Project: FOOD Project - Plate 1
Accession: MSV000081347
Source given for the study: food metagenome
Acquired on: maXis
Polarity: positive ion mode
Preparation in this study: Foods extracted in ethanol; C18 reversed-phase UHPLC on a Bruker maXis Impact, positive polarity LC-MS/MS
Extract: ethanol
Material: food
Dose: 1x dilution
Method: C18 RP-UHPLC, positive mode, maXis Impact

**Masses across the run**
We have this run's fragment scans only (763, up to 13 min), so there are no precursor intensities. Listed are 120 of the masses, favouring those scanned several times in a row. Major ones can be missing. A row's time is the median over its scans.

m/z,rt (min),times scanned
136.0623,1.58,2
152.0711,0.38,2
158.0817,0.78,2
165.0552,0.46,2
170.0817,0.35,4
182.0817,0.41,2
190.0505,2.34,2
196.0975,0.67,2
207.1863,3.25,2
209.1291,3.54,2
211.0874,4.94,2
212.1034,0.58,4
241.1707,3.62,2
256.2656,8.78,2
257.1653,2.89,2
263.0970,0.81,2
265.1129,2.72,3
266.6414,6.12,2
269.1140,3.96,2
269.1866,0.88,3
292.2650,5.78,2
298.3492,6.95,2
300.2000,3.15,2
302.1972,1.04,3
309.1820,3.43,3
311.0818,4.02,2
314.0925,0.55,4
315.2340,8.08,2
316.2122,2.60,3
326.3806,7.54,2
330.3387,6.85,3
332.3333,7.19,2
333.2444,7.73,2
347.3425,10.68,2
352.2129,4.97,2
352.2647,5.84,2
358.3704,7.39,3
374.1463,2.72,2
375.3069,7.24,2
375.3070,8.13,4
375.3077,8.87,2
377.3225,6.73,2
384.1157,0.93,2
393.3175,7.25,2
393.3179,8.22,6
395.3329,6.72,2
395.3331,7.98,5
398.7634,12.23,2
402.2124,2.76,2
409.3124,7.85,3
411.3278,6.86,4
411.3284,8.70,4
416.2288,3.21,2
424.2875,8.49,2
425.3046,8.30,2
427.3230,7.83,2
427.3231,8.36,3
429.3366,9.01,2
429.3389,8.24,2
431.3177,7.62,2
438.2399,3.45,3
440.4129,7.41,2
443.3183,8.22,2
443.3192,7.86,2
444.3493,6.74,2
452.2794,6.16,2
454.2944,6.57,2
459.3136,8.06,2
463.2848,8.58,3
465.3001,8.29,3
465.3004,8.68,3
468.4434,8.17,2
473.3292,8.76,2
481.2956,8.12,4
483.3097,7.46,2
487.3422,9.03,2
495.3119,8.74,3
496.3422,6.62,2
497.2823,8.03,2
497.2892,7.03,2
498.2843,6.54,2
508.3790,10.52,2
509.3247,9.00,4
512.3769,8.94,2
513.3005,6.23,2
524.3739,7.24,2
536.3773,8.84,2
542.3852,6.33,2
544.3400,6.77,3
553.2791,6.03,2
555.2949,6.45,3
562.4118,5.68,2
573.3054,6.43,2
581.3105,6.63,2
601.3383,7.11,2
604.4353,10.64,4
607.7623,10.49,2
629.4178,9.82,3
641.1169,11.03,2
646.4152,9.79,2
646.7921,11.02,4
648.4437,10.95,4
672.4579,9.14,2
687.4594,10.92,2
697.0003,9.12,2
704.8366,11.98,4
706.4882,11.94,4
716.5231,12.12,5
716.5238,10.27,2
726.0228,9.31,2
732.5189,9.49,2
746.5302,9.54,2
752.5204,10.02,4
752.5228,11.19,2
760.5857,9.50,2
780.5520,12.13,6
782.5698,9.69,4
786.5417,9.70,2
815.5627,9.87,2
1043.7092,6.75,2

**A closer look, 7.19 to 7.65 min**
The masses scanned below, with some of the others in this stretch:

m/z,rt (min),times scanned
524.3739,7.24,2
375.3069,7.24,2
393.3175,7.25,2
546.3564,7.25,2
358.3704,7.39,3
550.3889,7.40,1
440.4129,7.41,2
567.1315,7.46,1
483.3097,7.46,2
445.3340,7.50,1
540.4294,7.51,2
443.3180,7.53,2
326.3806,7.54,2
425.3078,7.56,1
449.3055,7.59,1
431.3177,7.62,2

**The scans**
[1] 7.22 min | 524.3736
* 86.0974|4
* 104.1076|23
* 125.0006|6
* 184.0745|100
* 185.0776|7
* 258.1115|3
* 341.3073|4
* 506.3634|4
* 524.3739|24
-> Fragments are those of a lysophosphatidylcholine. Mass fits LPC 18:0, C26H54NO7P, as [M+H]+.
Fragment ions:
524.3739 C26H55NO7P+ precursor
506.3634 C26H53NO6P+ (loss of H2O)
341.3073 C21H41O3+ (loss of C5H14NO4P)
184.0745 C5H15NO4P+
125.0006 C2H6O4P+
104.1076 C5H14NO+

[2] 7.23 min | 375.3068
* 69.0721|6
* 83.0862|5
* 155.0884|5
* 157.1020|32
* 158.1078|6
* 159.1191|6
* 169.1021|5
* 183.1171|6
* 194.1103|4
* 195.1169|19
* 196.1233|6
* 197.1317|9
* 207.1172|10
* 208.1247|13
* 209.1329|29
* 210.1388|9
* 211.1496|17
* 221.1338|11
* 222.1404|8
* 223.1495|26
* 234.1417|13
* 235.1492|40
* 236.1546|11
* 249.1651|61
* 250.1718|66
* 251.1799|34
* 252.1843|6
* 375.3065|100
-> Best ion formula, uncertain: C28H39+. This ion alone may not settle the call. (p = 0.72).
Fragment ions:
375.3065 C28H39+ precursor
251.1799 C19H23+ (loss of C9H16)
250.1718 C19H22+•
249.1651 C19H21+ (loss of C9H18)
235.1492 C18H19+ (loss of C10H20)
234.1417 C18H18+•
223.1495 C17H19+ (loss of C11H20)
222.1404 C17H18+•
221.1338 C17H17+ (loss of C11H22)
211.1496 C16H19+ (loss of C12H20)
209.1329 C16H17+ (loss of C12H22)
208.1247 C16H16+•
207.1172 C16H15+ (loss of C12H24)
195.1169 C15H15+ (loss of C13H24)
183.1171 C14H15+ (loss of C14H24)
169.1021 C13H13+
157.1020 C12H13+
83.0862 C6H11+

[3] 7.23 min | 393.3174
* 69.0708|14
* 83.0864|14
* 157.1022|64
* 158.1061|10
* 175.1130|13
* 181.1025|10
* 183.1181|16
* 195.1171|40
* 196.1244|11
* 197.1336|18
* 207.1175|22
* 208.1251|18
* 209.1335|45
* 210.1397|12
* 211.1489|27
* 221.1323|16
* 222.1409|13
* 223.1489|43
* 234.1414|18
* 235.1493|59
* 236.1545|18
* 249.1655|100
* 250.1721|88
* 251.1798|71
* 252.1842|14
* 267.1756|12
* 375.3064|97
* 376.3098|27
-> Best ion formula, uncertain: C28H41O+. (p = 0.86).
Fragment ions:
375.3064 C28H39+ (loss of H2O)
267.1756 C19H23O+ (loss of C9H18)
251.1798 C19H23+ (loss of C9H18O)
250.1721 C19H22+•
249.1655 C19H21+ (loss of C9H20O)
235.1493 C18H19+ (loss of C10H22O)
234.1414 C18H18+•
223.1489 C17H19+ (loss of C11H22O)
222.1409 C17H18+•
221.1323 C17H17+ (loss of C11H24O)
211.1489 C16H19+ (loss of C12H22O)
209.1335 C16H17+ (loss of C12H24O)
208.1251 C16H16+•
207.1175 C16H15+ (loss of C12H26O)
197.1336 C15H17+ (loss of C13H24O)
196.1244 C15H16+•
195.1171 C15H15+ (loss of C13H26O)
183.1181 C14H15+
181.1025 C14H13+
175.1130 C12H15O+
157.1022 C12H13+
83.0864 C6H11+
69.0708 C5H9+

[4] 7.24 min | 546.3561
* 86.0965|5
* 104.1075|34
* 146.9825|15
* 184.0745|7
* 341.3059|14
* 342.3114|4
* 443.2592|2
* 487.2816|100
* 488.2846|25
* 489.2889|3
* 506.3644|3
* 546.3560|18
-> Elutes with scan 1, and together they fit one molecule, C26H54NO7P, as [M+H]+ there and [M+Na]+ here. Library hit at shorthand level: LPC 18:0 | C26H54NO7P | [M+Na]+. Class: lysophosphatidylcholine.
Fragment ions:
487.2816 C23H45NaO7P+ (loss of C3H9N)
341.3059 C21H41O3+
146.9825 C2H5NaO4P+
104.1075 C5H14NO+
86.0965 C5H12N+

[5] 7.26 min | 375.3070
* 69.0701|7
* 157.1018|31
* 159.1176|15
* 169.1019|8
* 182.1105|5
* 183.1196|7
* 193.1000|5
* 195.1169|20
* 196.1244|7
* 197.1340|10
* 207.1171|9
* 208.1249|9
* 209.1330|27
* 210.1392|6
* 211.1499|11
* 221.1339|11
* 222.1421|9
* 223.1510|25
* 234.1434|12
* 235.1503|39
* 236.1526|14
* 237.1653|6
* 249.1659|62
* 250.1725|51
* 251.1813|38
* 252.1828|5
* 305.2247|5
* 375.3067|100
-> Best ion formula, uncertain: C28H39+. This ion alone may not settle the call. (p = 0.66).
Fragment ions:
375.3067 C28H39+ precursor
251.1813 C19H23+ (loss of C9H16)
250.1725 C19H22+•
249.1659 C19H21+ (loss of C9H18)
237.1653 C18H21+ (loss of C10H18)
222.1421 C17H18+•
221.1339 C17H17+ (loss of C11H22)
211.1499 C16H19+ (loss of C12H20)
209.1330 C16H17+ (loss of C12H22)
208.1249 C16H16+•
207.1171 C16H15+ (loss of C12H24)
197.1340 C15H17+ (loss of C13H22)
196.1244 C15H16+•
195.1169 C15H15+ (loss of C13H24)
169.1019 C13H13+
159.1176 C12H15+
157.1018 C12H13+
69.0701 C5H9+

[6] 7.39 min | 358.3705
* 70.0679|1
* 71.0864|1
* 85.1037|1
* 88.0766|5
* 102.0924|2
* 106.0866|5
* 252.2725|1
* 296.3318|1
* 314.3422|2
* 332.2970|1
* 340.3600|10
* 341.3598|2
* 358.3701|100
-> Ion formula C22H48NO2+; adduct and structure open. (p = 1.00).
Fragment ions:
358.3701 C22H48NO2+ precursor
340.3600 C22H46NO+ (loss of H2O)
314.3422 C20H44NO+ (loss of C2H4O)
296.3318 C20H42N+ (loss of C2H6O2)
71.0864 C5H11+

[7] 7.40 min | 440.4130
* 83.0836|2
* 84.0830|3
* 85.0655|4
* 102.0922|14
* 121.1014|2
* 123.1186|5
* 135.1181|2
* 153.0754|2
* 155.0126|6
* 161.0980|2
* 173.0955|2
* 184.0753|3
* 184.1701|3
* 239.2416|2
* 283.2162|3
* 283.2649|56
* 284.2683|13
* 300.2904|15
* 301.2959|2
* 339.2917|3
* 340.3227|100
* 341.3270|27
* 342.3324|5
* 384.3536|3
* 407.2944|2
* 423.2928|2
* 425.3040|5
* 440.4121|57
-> Likely formula C27H53NO3 ([M+H]+, ion C27H54NO3+). (p = 0.92).
Fragment ions:
440.4121 C27H54NO3+ precursor
340.3227 C21H42NO2+ (loss of C6H12O)
300.2904 C18H38NO2+ (loss of C9H16O)
283.2649 C18H35O2+ (loss of C9H19NO)
102.0922 C5H12NO+
Structure candidates for C27H53NO3 [M+H]+, most likely first:
CCCCCCCCCCCCCCCC(=O)OCCN1C(C)(C)CC(O)CC1(C)C (in silico) (0.20)
something else (0.80)

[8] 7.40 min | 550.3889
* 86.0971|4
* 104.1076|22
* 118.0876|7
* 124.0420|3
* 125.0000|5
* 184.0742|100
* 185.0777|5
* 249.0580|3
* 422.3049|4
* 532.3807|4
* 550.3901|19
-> Fragments are those of a lysophosphatidylcholine. Mass fits LPC 20:1, C28H56NO7P, as [M+H]+.
Fragment ions:
550.3901 C28H57NO7P+ precursor
184.0742 C5H15NO4P+
125.0000 C2H6O4P+
118.0876 C5H12NO2+
104.1076 C5H14NO+

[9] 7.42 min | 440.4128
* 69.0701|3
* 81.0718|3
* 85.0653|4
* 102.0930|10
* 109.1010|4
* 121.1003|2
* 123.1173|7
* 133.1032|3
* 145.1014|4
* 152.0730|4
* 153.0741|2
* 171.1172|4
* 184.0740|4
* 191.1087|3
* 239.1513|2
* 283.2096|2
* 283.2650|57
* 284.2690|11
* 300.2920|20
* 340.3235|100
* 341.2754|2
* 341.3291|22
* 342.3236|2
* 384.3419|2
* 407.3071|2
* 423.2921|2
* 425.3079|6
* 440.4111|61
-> Likely formula C27H53NO3 ([M+H]+, ion C27H54NO3+). (p = 0.90).
Fragment ions:
440.4111 C27H54NO3+ precursor
340.3235 C21H42NO2+ (loss of C6H12O)
300.2920 C18H38NO2+ (loss of C9H16O)
283.2650 C18H35O2+ (loss of C9H19NO)
123.1173 C9H15+
Structure candidates for C27H53NO3 [M+H]+, most likely first:
CCCCCCCCCCCCCCCC(=O)OCCN1C(C)(C)CC(O)CC1(C)C (in silico) (0.20)
something else (0.80)

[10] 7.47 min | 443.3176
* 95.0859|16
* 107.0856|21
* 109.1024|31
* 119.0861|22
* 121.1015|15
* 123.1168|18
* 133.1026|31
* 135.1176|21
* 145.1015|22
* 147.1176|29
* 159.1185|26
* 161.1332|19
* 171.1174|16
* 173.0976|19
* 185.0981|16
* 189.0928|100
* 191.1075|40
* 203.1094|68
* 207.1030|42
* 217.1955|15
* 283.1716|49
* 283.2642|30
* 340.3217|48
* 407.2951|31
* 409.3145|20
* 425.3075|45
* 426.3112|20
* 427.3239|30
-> Best ion formula, uncertain: C28H43O4+. (p = 0.86).
Fragment ions:
425.3075 C28H41O3+ (loss of H2O)
407.2951 C28H39O2+ (loss of 2 H2O)
283.2642 C18H35O2+ (loss of C10H8O2)
283.1716 C19H23O2+ (loss of C9H20O2)
217.1955 C16H25+
207.1030 C12H15O3+
191.1075 C12H15O2+
173.0976 C12H13O+
171.1174 C13H15+
161.1332 C12H17+
147.1176 C11H15+
145.1015 C11H13+
135.1176 C10H15+
123.1168 C9H15+
121.1015 C9H13+
119.0861 C9H11+
109.1024 C8H13+
107.0856 C8H11+
95.0859 C7H11+
Structure candidates for C28H42O4 [M+H]+, most likely first:
Paxisterol, C=C(CCC1(C)OC2OC3CC1C21CCC2C4(C)CCC(O)CC4CC4OC42C31)C(C)C (0.14)
something else (0.86)

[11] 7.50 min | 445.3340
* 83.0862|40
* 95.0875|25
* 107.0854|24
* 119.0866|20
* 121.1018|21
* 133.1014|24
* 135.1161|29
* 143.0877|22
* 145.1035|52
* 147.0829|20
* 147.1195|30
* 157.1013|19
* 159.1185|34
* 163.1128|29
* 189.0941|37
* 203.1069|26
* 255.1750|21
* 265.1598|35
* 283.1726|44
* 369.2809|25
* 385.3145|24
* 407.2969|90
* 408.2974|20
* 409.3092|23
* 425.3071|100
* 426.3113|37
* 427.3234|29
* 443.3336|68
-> Losses from the precursor: H2O to 427.3234. Fragments with one fitting formula: 163.1128 C11H15O+, 157.1013 C12H13+, 133.1014 C10H13+, 121.1018 C9H13+, 119.0866 C9H11+, 107.0854 C8H11+, 83.0862 C6H11+.

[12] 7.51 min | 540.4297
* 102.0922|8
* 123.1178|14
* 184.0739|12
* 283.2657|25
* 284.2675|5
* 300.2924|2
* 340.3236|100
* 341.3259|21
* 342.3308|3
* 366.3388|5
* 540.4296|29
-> Likely formula C31H57NO6 ([M+H]+, ion C31H58NO6+). (p = 0.81). Likely class: Fatty Acyls.
Fragment ions:
540.4296 C31H58NO6+ precursor
366.3388 C23H44NO2+ (loss of C8H14O4)
340.3236 C21H42NO2+
123.1178 C9H15+
102.0922 C5H12NO+
Structure candidates for C31H57NO6 [M+H]+, most likely first:
CCCCCCCCCCCCCCCC(=O)OCCN1C(C)(C)CC(OC(=O)CCC(=O)O)CC1(C)C (in silico) (0.23)
something else (0.77)

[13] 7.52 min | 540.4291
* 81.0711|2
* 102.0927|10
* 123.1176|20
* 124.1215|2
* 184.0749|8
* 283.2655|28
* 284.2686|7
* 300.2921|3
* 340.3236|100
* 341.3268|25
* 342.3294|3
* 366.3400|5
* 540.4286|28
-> Likely formula C31H57NO6 ([M+H]+, ion C31H58NO6+). (p = 0.81). Likely class: Fatty Acyls.
Fragment ions:
540.4286 C31H58NO6+ precursor
340.3236 C21H42NO2+
283.2655 C18H35O2+
123.1176 C9H15+
Structure candidates for C31H57NO6 [M+H]+, most likely first:
CCCCCCCCCCCCCCCC(=O)OCCN1C(C)(C)CC(OC(=O)CCC(=O)O)CC1(C)C (in silico) (0.23)
something else (0.77)

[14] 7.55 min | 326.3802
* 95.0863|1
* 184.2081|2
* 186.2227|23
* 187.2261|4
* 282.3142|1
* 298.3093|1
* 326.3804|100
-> [M]+ of C22H48N: Didecyl-dimethylammonium, CCCCCCCCCC[N+](C)(C)CCCCCCCCCC, or an isomer much like it. (p = 0.96). Likely class: Organonitrogen compounds.
Fragment ions:
326.3804 C22H48N+ precursor
186.2227 C12H28N+ (loss of C10H20)

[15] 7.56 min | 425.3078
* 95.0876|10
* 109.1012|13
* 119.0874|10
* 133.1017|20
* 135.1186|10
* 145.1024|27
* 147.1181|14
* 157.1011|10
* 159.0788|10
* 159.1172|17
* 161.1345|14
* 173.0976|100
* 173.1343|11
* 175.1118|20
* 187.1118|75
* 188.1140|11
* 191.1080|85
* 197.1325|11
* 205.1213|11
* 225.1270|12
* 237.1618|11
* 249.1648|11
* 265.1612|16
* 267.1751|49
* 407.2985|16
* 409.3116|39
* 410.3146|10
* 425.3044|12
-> Best ion formula, uncertain: C28H41O3+. (p = 0.70).
Fragment ions:
425.3044 C28H41O3+ precursor
267.1751 C19H23O+ (loss of C9H18O2)
249.1648 C19H21+ (loss of C9H20O3)
225.1270 C16H17O+
197.1325 C15H17+
191.1080 C12H15O2+
187.1118 C13H15O+
175.1118 C12H15O+
159.1172 C12H15+
157.1011 C12H13+
147.1181 C11H15+
145.1024 C11H13+
133.1017 C10H13+
109.1012 C8H13+

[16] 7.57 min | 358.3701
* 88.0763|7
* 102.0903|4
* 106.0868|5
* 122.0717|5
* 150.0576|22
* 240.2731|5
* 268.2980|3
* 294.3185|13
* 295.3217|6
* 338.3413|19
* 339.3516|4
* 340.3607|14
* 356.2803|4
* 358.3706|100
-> Best ion formula, uncertain: C22H48NO2+. A better scan would help confirm this.

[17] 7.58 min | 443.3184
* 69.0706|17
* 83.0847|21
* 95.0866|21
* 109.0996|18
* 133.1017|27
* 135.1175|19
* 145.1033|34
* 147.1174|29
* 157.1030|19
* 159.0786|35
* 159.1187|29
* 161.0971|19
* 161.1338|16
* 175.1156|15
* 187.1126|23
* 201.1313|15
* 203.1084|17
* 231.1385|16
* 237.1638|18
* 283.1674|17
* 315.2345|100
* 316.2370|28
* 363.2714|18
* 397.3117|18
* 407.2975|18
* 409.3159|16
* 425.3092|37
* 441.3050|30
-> Best ion formula, uncertain: C28H43O4+. A better scan would help confirm this. (p = 0.83).
Fragment ions:
407.2975 C28H39O2+ (loss of 2 H2O)
397.3117 C27H41O2+ (loss of CH2O2)
315.2345 C21H31O2+ (loss of C7H12O2)
237.1638 C18H21+
231.1385 C15H19O2+
187.1126 C13H15O+
161.1338 C12H17+
161.0971 C11H13O+
147.1174 C11H15+
135.1175 C10H15+
133.1017 C10H13+
95.0866 C7H11+
69.0706 C5H9+
Structure candidates for C28H42O4 [M+H]+, most likely first:
Paxisterol, C=C(CCC1(C)OC2OC3CC1C21CCC2C4(C)CCC(O)CC4CC4OC42C31)C(C)C (0.10)
something else (0.90)

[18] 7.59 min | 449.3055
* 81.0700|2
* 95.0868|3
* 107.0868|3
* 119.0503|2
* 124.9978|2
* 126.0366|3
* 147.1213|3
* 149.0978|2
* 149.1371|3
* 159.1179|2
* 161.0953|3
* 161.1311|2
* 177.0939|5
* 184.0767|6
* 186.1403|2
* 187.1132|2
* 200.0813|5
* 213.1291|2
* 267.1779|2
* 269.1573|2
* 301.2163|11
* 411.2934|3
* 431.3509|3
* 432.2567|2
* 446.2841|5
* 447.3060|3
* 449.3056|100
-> Fragments with one fitting formula: 159.1179 C12H15+, 81.0700 C6H9+.

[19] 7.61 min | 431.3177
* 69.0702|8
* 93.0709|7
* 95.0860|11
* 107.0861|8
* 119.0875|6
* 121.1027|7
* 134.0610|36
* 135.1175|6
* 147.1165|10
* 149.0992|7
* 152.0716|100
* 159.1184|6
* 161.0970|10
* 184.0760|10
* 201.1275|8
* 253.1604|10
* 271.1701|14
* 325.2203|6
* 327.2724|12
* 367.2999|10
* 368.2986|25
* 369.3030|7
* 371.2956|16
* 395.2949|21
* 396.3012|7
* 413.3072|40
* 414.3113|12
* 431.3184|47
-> Best ion formula, uncertain: C27H43O4+. Some main peaks are unassigned, so the spectrum may be mixed.

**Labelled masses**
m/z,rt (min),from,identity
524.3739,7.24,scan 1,"LPC 18:0, C26H54NO7P [M+H]+"
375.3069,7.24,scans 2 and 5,tentatively C28H39+
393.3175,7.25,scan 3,tentatively C28H41O+
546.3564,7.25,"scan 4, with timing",probably [M+Na]+ of the molecule that gives 524.3739 (LPC 18:0)
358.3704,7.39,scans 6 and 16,C22H48NO2+
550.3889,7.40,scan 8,"LPC 20:1, C28H56NO7P [M+H]+"
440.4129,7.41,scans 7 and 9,probably C27H53NO3 [M+H]+
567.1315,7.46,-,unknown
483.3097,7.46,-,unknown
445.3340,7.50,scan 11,unknown
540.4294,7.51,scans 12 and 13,probably C31H57NO6 [M+H]+
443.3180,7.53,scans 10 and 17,tentatively C28H43O4+
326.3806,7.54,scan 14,"Didecyl-dimethylammonium or an isomer, C22H48N [M]+, usually a lab contaminant"
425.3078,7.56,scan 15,tentatively C28H41O3+
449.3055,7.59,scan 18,unknown
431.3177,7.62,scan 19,tentatively C27H43O4+ (the spectrum may be mixed)

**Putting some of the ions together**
- At 7.24 min, 2 masses probably come from one molecule, LPC 18:0 (C26H54NO7P): 524.3739 [M+H]+ and 546.3564 [M+Na]+.